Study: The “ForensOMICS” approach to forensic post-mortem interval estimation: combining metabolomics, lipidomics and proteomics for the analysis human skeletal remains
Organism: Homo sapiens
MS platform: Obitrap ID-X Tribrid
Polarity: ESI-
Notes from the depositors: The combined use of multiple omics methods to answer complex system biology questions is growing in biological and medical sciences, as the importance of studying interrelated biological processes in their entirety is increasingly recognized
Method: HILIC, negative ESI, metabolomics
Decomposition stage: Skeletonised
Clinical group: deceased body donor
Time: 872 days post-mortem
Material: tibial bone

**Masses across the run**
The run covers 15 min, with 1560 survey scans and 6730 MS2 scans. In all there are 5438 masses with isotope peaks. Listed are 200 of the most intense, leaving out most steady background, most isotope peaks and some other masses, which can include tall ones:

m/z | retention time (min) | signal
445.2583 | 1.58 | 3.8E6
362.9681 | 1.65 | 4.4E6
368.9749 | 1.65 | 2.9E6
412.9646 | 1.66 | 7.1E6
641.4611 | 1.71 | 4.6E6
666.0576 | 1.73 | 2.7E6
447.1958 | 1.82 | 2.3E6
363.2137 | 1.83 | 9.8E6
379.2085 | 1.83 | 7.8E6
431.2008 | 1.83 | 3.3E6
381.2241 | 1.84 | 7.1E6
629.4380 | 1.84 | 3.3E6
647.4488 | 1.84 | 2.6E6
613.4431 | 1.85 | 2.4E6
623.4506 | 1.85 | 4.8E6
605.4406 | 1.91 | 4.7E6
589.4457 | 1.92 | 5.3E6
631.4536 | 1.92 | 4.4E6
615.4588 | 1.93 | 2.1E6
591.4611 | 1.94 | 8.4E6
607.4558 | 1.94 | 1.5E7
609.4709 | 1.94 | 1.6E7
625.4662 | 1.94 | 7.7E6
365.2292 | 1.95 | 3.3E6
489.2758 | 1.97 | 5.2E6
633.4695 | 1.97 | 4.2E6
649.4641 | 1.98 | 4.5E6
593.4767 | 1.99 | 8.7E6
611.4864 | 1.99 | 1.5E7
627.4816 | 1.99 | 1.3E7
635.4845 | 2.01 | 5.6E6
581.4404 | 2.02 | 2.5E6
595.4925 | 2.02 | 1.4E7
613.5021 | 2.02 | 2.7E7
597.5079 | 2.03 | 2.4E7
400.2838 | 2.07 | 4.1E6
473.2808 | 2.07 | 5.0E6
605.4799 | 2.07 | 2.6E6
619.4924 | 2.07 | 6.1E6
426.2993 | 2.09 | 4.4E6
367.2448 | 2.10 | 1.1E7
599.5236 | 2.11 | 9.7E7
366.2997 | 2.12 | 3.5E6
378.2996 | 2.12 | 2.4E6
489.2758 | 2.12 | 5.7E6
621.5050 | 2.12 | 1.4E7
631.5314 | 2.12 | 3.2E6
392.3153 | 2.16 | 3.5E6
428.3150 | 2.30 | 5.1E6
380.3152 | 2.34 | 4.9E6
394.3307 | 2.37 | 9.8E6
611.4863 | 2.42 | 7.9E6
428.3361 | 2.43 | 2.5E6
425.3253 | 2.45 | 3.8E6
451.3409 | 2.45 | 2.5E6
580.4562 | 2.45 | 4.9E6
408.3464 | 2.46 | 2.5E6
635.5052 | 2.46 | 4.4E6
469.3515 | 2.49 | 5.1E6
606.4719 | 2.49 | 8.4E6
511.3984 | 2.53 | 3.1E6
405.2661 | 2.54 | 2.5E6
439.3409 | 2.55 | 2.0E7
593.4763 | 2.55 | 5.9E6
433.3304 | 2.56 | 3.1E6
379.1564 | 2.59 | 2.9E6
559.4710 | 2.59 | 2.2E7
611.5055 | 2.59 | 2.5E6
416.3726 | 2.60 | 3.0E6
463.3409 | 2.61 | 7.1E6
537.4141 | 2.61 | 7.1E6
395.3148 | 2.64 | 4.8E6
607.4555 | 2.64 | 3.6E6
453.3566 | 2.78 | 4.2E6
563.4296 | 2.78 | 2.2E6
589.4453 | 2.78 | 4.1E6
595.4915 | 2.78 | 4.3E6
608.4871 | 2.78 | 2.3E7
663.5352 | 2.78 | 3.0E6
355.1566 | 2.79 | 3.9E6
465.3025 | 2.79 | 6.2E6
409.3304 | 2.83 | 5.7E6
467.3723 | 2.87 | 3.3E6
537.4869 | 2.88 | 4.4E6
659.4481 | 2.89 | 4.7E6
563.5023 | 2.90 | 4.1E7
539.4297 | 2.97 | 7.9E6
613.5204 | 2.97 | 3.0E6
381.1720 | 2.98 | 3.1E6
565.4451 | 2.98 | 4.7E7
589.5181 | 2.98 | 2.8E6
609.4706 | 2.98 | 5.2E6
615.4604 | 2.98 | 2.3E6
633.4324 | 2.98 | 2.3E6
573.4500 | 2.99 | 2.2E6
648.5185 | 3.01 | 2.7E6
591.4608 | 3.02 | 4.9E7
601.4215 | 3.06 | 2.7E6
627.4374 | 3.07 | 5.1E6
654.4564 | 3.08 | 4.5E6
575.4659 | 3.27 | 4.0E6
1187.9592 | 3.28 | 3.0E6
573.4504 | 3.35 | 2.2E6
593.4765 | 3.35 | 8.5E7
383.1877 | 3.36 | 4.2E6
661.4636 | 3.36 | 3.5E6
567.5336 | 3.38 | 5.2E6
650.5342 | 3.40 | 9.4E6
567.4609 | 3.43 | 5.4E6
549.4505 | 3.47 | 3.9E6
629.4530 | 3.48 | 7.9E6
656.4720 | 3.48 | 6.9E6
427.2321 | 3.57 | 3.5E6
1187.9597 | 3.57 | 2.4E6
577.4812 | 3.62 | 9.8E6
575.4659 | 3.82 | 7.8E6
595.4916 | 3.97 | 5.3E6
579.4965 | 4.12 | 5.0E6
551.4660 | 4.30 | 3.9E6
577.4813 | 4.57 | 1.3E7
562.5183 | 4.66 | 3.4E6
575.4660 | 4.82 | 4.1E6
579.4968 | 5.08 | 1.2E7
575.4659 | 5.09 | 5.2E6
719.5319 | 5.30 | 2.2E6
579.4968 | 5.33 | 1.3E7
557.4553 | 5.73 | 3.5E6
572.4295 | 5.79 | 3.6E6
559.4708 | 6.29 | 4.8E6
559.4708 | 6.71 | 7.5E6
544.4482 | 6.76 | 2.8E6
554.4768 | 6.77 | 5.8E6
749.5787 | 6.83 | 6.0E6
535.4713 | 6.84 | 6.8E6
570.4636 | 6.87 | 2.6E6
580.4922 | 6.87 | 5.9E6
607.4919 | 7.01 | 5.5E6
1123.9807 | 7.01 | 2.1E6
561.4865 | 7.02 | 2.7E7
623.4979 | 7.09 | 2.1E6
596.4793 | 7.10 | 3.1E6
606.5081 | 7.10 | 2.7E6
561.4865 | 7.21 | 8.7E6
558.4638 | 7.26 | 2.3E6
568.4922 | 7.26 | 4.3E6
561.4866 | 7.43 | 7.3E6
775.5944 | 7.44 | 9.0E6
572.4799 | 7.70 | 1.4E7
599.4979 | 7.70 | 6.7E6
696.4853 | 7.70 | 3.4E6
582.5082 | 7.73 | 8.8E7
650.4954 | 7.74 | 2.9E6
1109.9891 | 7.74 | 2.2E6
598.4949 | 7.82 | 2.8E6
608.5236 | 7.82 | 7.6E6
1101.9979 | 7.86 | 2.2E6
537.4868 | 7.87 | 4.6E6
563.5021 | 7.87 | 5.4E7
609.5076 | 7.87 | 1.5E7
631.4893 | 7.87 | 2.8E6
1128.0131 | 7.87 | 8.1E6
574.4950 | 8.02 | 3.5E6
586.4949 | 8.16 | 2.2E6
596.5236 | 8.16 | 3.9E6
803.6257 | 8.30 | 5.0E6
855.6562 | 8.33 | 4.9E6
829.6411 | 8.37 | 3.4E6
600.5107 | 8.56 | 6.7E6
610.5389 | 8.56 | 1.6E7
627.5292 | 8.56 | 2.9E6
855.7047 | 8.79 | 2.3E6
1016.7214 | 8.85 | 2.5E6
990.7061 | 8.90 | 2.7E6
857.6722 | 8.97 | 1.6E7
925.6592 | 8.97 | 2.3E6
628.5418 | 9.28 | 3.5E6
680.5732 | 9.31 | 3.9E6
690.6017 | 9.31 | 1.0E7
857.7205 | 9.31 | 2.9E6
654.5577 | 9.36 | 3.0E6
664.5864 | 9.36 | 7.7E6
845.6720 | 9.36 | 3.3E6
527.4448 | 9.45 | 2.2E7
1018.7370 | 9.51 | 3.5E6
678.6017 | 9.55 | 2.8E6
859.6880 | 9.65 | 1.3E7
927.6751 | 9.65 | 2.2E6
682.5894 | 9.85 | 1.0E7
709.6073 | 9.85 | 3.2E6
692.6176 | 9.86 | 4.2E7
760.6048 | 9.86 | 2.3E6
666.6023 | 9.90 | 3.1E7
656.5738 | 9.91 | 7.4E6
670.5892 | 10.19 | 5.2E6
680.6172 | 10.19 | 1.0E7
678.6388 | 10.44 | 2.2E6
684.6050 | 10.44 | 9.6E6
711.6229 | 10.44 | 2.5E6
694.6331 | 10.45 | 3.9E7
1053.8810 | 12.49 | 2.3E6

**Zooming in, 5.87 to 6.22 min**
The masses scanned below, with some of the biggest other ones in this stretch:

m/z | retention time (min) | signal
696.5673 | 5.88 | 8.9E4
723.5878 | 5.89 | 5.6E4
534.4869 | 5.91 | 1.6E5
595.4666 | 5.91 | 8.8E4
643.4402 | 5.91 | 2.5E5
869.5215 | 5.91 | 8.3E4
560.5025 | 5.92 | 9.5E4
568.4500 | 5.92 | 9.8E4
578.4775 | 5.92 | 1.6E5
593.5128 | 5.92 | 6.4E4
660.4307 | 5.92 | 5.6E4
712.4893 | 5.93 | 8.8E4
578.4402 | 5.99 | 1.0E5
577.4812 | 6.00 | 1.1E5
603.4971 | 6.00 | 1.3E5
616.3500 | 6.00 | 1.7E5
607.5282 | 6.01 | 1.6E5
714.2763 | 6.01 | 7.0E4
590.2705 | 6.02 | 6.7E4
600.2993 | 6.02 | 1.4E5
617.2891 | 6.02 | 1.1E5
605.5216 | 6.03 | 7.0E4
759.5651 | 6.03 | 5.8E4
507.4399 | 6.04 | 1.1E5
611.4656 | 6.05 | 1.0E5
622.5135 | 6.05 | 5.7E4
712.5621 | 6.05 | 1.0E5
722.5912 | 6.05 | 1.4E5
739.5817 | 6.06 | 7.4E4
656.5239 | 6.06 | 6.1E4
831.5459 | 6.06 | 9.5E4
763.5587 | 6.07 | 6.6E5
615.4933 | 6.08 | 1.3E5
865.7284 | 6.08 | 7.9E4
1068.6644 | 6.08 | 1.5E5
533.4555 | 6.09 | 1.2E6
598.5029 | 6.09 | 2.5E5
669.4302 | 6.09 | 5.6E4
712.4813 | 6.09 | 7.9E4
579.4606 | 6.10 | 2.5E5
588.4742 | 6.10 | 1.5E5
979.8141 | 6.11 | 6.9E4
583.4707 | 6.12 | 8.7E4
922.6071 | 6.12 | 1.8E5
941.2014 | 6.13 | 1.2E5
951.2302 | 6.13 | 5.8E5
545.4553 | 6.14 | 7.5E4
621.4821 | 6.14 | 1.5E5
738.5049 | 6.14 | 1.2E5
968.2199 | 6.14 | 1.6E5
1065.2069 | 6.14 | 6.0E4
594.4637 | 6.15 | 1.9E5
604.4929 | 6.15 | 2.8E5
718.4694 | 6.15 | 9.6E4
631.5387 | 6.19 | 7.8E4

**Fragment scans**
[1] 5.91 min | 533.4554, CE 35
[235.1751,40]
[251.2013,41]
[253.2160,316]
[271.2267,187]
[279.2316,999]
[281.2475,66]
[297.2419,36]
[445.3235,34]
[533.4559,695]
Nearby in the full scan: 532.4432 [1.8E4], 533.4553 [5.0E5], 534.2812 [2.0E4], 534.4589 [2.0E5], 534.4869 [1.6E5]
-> Fragment formulas: 279.2316 C18H31O2-, 253.2160 C16H29O2-. The ion is C34H61O4-. Class: Fatty Acyls.

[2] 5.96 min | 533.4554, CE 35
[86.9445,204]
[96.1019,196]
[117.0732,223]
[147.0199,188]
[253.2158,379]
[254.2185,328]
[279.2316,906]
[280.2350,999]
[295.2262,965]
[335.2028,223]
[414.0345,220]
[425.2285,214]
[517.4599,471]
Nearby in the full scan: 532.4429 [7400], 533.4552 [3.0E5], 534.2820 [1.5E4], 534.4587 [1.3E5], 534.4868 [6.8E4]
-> The ion is C34H61O4-. A better scan would help confirm this. Much of the strong signal is not assigned to this ion.

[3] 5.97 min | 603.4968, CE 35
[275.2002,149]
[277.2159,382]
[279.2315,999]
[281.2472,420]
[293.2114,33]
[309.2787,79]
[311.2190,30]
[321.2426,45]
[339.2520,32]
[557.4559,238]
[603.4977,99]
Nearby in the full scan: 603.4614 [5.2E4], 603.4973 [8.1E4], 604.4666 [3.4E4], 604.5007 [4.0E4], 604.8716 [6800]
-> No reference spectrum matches. Candidate ion formulas, none certain: C38H67O5-, score 0.68. Losses from the precursor: C2H6O to 557.4559.

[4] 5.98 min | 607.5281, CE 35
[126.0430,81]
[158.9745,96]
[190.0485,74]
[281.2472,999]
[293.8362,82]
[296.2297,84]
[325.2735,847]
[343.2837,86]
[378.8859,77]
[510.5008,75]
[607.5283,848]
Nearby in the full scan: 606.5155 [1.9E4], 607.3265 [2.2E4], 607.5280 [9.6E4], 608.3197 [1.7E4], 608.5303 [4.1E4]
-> Peaks explained: 325.2735 C20H37O3-, 281.2472 C18H33O2-. Ion formula probably C38H71O5-.

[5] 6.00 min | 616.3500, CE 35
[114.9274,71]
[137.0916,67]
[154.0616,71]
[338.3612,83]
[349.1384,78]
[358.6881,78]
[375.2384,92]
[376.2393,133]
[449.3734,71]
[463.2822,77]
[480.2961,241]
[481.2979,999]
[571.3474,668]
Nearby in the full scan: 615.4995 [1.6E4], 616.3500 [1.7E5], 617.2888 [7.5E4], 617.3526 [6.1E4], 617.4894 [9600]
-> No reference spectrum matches. Candidate ion formulas, none certain: C34H50NO9-, score 0.23.

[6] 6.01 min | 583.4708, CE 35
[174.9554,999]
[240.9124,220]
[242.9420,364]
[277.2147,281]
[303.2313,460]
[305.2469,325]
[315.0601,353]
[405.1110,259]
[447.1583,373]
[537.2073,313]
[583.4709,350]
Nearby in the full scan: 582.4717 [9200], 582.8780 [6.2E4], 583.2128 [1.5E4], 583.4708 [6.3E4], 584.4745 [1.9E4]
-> Ion formula probably C34H64NO6-. The selected precursor is its M+1 isotope peak. The spectrum may be mixed.

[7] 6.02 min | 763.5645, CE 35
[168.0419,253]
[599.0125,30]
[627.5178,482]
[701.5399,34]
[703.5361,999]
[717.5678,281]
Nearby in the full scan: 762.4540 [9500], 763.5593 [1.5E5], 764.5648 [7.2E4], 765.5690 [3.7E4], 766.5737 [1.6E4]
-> Likely the lipid SM 34:1;O3 (C39H79N2O7P, [M+HCOO]-). A better scan would help confirm this.

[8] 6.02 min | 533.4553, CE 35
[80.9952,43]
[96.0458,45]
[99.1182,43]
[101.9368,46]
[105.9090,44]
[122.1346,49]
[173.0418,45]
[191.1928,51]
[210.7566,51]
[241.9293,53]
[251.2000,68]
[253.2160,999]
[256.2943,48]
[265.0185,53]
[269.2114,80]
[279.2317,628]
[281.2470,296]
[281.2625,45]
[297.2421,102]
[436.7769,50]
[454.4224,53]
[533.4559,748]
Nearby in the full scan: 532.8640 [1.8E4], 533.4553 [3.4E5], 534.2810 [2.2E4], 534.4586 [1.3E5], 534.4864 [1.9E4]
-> The ion is C34H61O4-. Class: Fatty Acyls.

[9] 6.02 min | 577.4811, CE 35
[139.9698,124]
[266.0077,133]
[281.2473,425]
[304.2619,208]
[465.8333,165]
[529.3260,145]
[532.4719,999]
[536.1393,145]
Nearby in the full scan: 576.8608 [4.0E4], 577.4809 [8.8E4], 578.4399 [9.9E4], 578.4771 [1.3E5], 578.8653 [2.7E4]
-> The ion is C36H65O5-. A better scan would help confirm this. Much of the strong signal is not assigned to this ion.

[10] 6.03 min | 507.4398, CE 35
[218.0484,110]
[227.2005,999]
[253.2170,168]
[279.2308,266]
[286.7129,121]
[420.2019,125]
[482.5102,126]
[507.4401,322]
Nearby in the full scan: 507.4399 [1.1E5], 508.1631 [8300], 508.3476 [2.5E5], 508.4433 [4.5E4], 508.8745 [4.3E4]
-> The ion is C32H59O4-.

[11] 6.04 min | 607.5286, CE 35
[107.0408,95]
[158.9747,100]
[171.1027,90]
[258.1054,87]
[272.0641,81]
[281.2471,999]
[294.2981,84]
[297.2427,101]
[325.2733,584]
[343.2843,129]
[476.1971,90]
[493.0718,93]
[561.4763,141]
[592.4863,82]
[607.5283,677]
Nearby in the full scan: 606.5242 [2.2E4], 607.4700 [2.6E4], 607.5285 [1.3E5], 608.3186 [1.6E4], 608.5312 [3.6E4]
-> Fragment formulas: 343.2843 C20H39O4-, 325.2733 C20H37O3-, 297.2427 C18H33O3-, 281.2471 C18H33O2-, 171.1027 C9H15O3-. Ion formula probably C38H71O5-.

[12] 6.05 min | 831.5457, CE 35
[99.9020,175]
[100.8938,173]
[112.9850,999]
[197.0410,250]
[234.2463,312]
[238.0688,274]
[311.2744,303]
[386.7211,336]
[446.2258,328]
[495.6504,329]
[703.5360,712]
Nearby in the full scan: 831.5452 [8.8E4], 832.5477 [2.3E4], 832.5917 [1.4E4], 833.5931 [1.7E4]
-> Appears at about the same time as scan 7, and together they fit one molecule, C39H79N2O7P, as [M+HCOO]- there and [M+HCOO+HCOONa]- here. That would make the ion C41H81N2NaO11P-.

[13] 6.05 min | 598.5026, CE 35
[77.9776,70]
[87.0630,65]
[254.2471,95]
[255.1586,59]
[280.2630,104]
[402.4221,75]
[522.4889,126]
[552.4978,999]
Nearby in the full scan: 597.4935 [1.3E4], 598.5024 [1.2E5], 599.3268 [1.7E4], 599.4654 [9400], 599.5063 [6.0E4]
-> Assigned ions: 552.4978 C34H66NO4-, 522.4889 C33H64NO3-, 280.2630 C18H34NO-, 254.2471 C16H32NO-. The ion is C35H68NO6-.

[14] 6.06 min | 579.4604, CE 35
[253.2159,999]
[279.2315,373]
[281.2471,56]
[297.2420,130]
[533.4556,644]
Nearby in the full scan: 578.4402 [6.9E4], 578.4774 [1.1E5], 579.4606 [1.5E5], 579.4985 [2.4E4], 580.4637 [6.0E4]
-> The ion is C35H63O6-. Class: Fatty Acyls.

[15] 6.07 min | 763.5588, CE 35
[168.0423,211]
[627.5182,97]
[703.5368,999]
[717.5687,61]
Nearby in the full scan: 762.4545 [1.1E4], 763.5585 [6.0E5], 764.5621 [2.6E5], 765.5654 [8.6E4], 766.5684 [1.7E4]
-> Likely the lipid SM 34:1;O3 (C39H79N2O7P, [M+HCOO]-). A better scan would help confirm this.

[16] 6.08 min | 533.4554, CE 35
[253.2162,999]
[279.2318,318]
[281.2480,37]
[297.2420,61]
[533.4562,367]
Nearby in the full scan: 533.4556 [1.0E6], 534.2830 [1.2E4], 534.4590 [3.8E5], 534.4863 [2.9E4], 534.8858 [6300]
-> Assigned ions: 279.2318 C18H31O2-, 253.2162 C16H29O2-. The ion is C34H61O4-. Class: Fatty Acyls.

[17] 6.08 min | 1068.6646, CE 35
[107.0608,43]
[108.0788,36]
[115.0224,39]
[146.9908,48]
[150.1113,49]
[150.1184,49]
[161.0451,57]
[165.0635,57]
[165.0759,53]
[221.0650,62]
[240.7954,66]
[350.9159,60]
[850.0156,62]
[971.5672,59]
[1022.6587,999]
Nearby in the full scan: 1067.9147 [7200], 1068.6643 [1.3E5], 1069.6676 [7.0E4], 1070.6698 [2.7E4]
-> Ion formula probably C53H98NO20-. A better scan would help confirm this.

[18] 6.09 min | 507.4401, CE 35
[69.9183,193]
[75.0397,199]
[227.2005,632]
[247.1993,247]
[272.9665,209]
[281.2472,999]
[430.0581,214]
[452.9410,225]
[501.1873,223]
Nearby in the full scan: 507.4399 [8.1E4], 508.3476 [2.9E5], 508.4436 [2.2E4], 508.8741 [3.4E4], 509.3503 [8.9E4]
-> Peaks explained: 281.2472 C18H33O2-, 227.2005 C14H27O2-. Ion formula probably C32H59O4-.
Possible structures for C32H60O4 [M-H]- (probability): 3-[(Z)-octadec-9-enoyl]oxytetradecanoic acid, CCCCCCCCC=CCCCCCCCC(=O)OC(CCCCCCCCCCC)CC(=O)O 0.16 | 4-[(Z)-octadec-9-enoyl]oxytetradecanoic acid, CCCCCCCCC=CCCCCCCCC(=O)OC(CCCCCCCCCC)CCC(=O)O 0.06 | 9-[(Z)-octadec-9-enoyl]oxytetradecanoic acid, CCCCCCCCC=CCCCCCCCC(=O)OC(CCCCC)CCCCCCCC(=O)O 0.05 | 8-[(Z)-octadec-9-enoyl]oxytetradecanoic acid, CCCCCCCCC=CCCCCCCCC(=O)OC(CCCCCC)CCCCCCC(=O)O 0.04 | 7-[(Z)-octadec-9-enoyl]oxytetradecanoic acid, CCCCCCCCC=CCCCCCCCC(=O)OC(CCCCCCC)CCCCCC(=O)O 0.04 | not listed 0.65

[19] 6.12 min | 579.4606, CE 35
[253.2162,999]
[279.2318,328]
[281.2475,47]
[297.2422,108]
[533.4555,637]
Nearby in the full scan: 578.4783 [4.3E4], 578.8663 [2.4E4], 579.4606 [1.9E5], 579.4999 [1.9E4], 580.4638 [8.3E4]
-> The ion is C35H63O6-.

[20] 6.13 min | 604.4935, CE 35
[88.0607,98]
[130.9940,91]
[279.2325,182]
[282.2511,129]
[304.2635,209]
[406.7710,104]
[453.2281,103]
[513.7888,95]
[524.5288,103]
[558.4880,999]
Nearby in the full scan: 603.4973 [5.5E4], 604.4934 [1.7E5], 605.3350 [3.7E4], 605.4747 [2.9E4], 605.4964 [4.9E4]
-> Fragment formulas: 558.4880 C36H64NO3-, 304.2635 C20H34NO-, 279.2325 C18H31O2-. Ion formula probably C37H66NO5-.

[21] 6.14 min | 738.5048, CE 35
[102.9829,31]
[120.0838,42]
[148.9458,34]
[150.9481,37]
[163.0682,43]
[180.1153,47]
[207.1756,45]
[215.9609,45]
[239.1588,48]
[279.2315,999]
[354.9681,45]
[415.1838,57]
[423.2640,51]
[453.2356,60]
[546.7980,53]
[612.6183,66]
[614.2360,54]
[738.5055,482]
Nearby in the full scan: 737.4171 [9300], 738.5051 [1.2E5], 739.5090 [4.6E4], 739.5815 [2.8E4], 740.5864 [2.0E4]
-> Tentatively the lipid PE 36:4 (C41H74NO8P, [M-H]-). A better scan would help confirm this.

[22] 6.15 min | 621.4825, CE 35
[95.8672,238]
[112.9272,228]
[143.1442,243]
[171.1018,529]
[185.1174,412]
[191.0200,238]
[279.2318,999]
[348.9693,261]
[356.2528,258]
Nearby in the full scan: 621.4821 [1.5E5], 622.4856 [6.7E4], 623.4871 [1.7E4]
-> Elutes with scan 20, and the two masses fit one molecule, C36H65NO3, as [M+HCOO]- there and [M+NO3]- here. From this scan alone: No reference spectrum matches. Candidate ion formulas, none certain: C34H70O7P-, score 0.52. Top candidate: [M-H]- of C34H71O7P.

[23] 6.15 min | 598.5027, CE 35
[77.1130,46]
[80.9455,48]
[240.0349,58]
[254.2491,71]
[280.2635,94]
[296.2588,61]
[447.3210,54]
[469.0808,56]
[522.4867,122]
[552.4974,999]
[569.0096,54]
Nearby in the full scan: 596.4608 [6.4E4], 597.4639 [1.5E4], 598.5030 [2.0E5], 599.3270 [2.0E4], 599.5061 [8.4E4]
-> The ion is C35H68NO6-.

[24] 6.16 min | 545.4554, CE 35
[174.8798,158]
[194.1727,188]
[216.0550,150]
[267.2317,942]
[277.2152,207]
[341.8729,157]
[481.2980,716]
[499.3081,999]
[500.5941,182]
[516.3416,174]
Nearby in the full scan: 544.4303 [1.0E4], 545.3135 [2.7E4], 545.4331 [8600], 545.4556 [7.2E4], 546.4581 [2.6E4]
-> The ion is C35H61O4-. Another ion of the same compound would help confirm this. Much of the strong signal is not assigned to this ion.

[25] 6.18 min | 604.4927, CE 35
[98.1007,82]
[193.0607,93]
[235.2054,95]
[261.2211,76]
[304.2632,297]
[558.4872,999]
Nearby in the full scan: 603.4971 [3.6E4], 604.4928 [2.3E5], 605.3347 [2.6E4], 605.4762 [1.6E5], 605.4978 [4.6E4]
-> Fragments: 558.4872 C36H64NO3-, 304.2632 C20H34NO-. The ion is C37H66NO5-.

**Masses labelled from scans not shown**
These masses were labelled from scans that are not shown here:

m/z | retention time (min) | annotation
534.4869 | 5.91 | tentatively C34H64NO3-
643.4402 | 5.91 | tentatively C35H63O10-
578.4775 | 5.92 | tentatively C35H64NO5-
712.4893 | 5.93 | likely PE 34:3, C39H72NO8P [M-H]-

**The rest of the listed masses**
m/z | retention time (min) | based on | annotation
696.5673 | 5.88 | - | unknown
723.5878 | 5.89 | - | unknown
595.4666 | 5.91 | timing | probably [M+NO3]- of the molecule that gives 578.4775 (tentatively C34H63NO3)
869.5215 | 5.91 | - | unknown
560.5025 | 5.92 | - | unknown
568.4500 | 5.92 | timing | probably [M+Cl]- of the molecule that gives 578.4775 (tentatively C34H63NO3)
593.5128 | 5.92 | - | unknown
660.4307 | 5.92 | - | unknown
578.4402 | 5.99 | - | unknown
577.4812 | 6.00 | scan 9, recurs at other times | probably C36H65O5- (the spectrum may be mixed) (perhaps background, or a peak's tail)
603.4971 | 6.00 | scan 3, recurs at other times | unknown (perhaps background, or a peak's tail)
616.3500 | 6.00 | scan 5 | unknown
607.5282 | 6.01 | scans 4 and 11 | tentatively C38H71O5-
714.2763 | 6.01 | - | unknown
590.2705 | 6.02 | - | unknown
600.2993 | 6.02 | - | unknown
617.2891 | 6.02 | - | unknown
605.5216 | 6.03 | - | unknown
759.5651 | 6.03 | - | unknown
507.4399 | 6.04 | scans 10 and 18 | C32H59O4-
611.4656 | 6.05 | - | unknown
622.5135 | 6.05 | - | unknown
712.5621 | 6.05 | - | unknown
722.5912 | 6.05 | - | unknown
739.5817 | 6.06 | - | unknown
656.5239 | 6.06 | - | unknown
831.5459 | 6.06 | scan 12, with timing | probably [M+HCOO+HCOONa]- of the molecule that gives 763.5587 (likely SM 34:1;O3)
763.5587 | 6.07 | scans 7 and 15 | likely SM 34:1;O3, C39H79N2O7P [M+HCOO]-
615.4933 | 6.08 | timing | probably [M+NO3]- of the molecule that gives 598.5029 (C34H67NO4)
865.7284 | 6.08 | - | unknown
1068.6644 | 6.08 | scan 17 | tentatively C53H98NO20-
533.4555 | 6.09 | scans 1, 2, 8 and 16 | C34H61O4-
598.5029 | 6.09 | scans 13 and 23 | C35H68NO6-, which with 588.4742 and 615.4933 fits [M+HCOO]- of C34H67NO4
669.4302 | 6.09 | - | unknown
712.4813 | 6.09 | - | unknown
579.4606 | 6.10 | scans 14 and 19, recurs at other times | C35H63O6- (perhaps background, or a peak's tail)
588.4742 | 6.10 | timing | probably [M+Cl]- of the molecule that gives 598.5029 (C34H67NO4)
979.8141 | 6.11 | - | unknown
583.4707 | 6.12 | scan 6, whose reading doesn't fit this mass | unknown
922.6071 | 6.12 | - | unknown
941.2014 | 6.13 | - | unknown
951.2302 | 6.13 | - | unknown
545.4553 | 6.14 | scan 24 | probably C35H61O4- (the spectrum may be mixed)
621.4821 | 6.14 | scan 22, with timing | probably [M+NO3]- of the molecule that gives 604.4929 (tentatively C36H65NO3)
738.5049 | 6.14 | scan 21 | tentatively PE 36:4, C41H74NO8P [M-H]-
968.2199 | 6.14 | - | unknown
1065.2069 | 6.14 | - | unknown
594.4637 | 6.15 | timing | probably [M+Cl]- of the molecule that gives 604.4929 (tentatively C36H65NO3)
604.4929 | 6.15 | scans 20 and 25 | tentatively C37H66NO5-, which with 594.4637 and 621.4821 fits [M+HCOO]- of C36H65NO3
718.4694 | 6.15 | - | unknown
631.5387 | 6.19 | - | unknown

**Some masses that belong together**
- At 5.92 min, 3 masses probably come from one molecule, C34H63NO3: 578.4775 [M+HCOO]-, 568.4500 [M+Cl]- and 595.4666 [M+NO3]-.
- At 6.07 min, 2 masses probably come from one molecule, likely SM 34:1;O3 (C39H79N2O7P): 763.5587 [M+HCOO]- and 831.5459 [M+HCOO+HCOONa]-.
- At 6.09 min, 3 masses probably come from one molecule, C34H67NO4: 598.5029 [M+HCOO]-, 588.4742 [M+Cl]- and 615.4933 [M+NO3]-.
- At 6.15 min, 3 masses probably come from one molecule, C36H65NO3: 604.4929 [M+HCOO]-, 594.4637 [M+Cl]- and 621.4821 [M+NO3]-.